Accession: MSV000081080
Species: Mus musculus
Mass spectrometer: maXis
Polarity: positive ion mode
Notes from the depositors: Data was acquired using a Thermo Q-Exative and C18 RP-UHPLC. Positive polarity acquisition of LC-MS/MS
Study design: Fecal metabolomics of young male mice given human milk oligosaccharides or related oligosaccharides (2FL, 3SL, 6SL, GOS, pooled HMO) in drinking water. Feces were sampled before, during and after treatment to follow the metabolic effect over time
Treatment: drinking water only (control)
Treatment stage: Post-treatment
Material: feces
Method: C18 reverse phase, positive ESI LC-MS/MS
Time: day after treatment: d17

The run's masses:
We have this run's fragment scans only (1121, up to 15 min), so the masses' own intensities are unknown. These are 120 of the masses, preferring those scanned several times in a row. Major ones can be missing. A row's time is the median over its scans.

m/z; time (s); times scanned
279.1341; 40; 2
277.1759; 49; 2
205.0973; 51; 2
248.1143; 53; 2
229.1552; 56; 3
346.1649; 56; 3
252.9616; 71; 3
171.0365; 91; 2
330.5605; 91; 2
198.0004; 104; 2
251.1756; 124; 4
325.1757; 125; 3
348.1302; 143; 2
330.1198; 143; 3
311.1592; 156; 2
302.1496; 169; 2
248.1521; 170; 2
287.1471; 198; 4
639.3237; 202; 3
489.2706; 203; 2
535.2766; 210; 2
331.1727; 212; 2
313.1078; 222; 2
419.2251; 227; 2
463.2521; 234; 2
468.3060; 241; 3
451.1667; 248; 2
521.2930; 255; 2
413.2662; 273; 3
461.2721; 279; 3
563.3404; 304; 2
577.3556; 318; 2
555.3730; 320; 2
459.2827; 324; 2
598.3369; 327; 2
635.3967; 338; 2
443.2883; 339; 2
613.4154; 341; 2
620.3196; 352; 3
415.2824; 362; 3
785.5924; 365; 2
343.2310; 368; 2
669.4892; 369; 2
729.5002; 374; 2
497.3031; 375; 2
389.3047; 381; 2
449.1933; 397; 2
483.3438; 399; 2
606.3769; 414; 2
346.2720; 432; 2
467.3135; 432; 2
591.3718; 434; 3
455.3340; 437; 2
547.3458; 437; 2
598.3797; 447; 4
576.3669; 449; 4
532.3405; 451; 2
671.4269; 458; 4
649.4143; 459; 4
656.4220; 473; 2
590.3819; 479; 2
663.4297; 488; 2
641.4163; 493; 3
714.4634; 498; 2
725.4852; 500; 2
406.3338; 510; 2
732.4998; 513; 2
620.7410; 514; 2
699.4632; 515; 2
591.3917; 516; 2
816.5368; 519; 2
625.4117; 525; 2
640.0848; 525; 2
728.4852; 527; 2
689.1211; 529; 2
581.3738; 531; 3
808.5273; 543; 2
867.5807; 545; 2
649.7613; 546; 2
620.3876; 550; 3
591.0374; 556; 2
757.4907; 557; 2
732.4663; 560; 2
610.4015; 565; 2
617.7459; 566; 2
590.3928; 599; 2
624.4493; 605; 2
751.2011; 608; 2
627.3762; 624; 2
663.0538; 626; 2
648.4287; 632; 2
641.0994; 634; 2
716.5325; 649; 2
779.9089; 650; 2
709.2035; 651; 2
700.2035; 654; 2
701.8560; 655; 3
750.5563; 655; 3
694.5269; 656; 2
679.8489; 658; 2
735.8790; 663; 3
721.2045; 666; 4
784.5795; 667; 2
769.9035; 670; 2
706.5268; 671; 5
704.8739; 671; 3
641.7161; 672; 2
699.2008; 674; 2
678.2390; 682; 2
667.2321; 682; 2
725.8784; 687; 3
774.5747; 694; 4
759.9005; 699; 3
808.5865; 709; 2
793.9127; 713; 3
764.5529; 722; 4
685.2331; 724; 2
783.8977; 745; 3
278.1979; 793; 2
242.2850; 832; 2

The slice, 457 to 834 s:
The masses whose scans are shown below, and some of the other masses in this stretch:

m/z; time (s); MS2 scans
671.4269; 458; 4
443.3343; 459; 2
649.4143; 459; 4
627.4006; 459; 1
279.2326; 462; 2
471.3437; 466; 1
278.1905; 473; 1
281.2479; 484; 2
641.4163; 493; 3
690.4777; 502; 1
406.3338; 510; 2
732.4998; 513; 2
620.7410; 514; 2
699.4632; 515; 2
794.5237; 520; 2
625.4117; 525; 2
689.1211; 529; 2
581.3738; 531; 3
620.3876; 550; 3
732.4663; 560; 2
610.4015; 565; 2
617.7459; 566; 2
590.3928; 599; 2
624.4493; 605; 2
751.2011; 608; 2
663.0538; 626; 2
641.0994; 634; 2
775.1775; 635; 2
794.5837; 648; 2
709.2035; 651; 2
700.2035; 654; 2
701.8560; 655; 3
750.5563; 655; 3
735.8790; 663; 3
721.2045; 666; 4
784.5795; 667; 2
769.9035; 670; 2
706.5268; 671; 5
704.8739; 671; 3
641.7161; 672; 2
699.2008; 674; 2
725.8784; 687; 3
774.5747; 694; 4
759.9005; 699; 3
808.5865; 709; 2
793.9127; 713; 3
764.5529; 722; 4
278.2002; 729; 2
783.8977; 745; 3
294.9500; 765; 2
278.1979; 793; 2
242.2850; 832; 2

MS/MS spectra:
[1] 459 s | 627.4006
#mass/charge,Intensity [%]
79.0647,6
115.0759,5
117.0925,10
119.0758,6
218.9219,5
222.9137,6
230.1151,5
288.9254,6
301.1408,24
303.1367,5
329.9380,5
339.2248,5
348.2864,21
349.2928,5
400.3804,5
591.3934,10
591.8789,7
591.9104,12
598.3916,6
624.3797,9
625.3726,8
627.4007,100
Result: Fragments with one fitting formula: 115.0759 C6H11O2+.

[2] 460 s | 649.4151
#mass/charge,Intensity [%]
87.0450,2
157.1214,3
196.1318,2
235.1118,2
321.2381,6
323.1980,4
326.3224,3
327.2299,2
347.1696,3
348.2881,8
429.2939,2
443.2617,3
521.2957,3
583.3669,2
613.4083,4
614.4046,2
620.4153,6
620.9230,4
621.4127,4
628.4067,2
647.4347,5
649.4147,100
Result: Fragments with one fitting formula: 87.0450 C4H7O2+.

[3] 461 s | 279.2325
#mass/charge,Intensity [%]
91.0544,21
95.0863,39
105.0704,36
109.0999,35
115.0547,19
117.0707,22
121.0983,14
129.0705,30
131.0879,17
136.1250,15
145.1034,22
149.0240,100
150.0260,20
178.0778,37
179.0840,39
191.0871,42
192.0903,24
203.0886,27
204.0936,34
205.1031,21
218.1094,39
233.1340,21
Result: The ion is C18H31O2+. This scan alone may not settle the call. Some main peaks are unassigned, so the spectrum may be mixed.

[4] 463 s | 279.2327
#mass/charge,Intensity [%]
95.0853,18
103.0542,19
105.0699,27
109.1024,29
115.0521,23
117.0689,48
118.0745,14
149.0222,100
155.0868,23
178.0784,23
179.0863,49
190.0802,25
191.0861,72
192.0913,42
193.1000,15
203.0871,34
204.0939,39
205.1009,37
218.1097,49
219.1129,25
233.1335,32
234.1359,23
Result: The ion is C18H31O2+. This scan alone may not settle the call. Some main peaks are unassigned, so the spectrum may be mixed.

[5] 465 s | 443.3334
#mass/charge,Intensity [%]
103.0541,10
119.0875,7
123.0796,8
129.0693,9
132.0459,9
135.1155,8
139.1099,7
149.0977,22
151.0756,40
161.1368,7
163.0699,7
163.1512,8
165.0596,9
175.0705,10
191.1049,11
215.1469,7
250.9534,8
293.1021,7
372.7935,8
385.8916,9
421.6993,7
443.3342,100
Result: Fragments with one fitting formula: 129.0693 C10H9+, 103.0541 C8H7+.

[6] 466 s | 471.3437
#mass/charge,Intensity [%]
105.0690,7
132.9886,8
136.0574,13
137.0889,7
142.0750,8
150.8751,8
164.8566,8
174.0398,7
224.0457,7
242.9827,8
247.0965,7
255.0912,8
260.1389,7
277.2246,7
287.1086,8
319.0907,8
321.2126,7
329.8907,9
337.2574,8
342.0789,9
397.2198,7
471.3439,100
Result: Tentative composition C30H47O4+. This scan alone may not settle the call.

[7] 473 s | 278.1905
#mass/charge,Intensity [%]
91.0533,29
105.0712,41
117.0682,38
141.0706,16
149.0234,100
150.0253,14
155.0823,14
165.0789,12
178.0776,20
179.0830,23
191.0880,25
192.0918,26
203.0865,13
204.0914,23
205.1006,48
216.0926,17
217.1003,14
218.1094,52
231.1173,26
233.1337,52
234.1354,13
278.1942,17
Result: The ion is C20H24N+. This scan alone may not settle the call. Some main peaks are unassigned, so the spectrum may be mixed.

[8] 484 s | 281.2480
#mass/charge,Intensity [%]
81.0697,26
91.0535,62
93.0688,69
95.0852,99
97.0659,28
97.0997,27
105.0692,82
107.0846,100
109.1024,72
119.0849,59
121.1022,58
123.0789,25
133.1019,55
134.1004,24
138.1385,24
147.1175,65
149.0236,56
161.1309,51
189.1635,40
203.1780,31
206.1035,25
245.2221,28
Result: The ion is C18H33O2+. This scan alone may not settle the call.

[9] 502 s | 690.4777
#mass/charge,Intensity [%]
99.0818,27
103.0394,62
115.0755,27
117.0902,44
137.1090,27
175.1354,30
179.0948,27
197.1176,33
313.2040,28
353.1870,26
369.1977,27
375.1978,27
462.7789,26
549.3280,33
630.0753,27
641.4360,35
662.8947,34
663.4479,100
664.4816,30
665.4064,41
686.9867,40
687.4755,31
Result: Fragments with one fitting formula: 103.0394 C4H7O3+.

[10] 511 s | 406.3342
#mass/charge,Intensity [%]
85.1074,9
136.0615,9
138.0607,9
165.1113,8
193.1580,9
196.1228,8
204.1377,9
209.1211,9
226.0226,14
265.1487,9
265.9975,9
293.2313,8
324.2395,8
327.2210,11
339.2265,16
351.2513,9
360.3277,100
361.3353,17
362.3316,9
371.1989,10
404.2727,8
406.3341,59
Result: Precursor loses CH2O2 to 360.3277. Formula candidates: C22H48NO3S+, score 0.09.

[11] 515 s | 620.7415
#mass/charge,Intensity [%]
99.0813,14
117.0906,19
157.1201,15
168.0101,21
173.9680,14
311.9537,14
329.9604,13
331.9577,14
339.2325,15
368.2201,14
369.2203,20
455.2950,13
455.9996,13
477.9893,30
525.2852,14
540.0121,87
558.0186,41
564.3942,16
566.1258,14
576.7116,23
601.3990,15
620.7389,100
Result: Fragments with one fitting formula: 99.0813 C6H11O+.

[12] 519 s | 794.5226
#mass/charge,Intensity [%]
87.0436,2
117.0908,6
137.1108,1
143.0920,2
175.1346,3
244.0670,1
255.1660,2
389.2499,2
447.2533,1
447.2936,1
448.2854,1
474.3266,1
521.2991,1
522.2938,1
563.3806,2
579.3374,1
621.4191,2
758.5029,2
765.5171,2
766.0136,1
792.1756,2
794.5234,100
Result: Precursor loses 2 H2O to 758.5029. Fragments with one fitting formula: 143.0920 C5H11N4O+, 87.0436 C4H7O2+.

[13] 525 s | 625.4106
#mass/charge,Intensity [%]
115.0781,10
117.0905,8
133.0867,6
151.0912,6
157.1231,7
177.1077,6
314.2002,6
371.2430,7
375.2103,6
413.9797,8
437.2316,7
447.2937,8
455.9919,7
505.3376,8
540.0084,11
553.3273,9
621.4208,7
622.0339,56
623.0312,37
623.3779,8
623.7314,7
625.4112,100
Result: Fragments with one fitting formula: 157.1231 C9H17O2+, 133.0867 C6H13O3+.

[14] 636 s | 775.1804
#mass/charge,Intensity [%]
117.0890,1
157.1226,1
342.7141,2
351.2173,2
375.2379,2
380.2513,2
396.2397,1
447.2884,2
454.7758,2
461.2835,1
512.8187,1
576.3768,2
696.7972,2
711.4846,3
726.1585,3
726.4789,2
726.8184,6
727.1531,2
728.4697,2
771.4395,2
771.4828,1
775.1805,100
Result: Fragments with one fitting formula: 157.1226 C9H17O2+.

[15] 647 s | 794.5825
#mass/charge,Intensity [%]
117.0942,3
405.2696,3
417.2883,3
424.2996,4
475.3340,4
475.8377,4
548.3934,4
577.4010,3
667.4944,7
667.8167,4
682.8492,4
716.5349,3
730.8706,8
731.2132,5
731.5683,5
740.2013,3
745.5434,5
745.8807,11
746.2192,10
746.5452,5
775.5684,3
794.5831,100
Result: Precursor loses C6H6 to 716.5349.

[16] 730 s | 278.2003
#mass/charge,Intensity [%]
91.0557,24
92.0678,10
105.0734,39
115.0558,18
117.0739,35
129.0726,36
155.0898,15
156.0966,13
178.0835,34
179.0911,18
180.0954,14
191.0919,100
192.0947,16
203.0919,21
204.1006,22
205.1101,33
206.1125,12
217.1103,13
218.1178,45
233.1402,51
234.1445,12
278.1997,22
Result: Unknown.

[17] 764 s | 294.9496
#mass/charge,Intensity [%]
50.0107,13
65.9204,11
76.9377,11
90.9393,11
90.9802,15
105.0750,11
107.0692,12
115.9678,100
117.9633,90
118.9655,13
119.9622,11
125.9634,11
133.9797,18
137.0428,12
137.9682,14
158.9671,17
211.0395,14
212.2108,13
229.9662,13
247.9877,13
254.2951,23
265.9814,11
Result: Likely inorganic or metal-containing ion.

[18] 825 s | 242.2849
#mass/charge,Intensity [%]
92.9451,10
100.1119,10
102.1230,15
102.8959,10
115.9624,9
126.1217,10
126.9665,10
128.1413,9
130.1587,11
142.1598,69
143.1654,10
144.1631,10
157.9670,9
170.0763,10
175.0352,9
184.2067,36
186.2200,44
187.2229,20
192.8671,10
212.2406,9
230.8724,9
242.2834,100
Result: The ion is C16H36N+.

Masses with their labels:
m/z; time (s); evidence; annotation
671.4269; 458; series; likely an ethoxylated polymer, one of a series with steps of C2H4O
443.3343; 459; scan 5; not assigned
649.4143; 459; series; likely an ethoxylated polymer, one of a series with steps of C2H4O
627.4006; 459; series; likely an ethoxylated polymer, one of a series with steps of C2H4O
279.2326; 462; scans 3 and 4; probably C18H31O2+ (the spectrum may be mixed)
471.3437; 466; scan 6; tentatively C30H47O4+
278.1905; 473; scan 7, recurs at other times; probably C20H24N+ (the spectrum may be mixed) (perhaps background, or a peak's tail)
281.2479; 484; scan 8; probably C18H33O2+
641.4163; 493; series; likely an ethoxylated polymer, one of a series with steps of C2H4O
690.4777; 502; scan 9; not assigned
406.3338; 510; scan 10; not assigned
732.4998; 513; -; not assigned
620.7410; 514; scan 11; not assigned
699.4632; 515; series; likely an ethoxylated polymer, one of a series with steps of C2H4O
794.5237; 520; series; likely an ethoxylated polymer, one of a series with steps of C2H4O
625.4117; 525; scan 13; not assigned
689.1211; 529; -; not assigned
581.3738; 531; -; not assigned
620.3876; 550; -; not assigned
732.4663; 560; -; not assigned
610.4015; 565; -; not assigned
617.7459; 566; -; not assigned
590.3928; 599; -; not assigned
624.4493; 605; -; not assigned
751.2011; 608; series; likely an ethoxylated polymer, one of a series with steps of C2H4O
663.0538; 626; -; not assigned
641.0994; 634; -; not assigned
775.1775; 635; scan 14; not assigned
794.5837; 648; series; likely an ethoxylated polymer, one of a series with steps of C2H4O
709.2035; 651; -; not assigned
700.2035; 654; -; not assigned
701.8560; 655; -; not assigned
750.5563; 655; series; likely an ethoxylated polymer, one of a series with steps of C2H4O
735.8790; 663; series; likely an ethoxylated polymer, one of a series with steps of C2H4O
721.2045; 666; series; likely an ethoxylated polymer, one of a series with steps of C2H4O
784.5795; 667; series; likely an ethoxylated polymer, one of a series with steps of C2H4O
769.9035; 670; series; likely an ethoxylated polymer, one of a series with steps of C2H4O
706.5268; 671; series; likely an ethoxylated polymer, one of a series with steps of C2H4O
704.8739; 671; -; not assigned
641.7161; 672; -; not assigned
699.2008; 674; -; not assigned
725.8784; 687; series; likely an ethoxylated polymer, one of a series with steps of C2H4O
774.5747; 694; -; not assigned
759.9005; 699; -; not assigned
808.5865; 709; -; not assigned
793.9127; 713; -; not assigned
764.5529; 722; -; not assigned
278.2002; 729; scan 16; not assigned
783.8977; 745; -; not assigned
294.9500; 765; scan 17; probably an inorganic or metal-containing ion
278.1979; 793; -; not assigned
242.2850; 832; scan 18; probably C16H36N+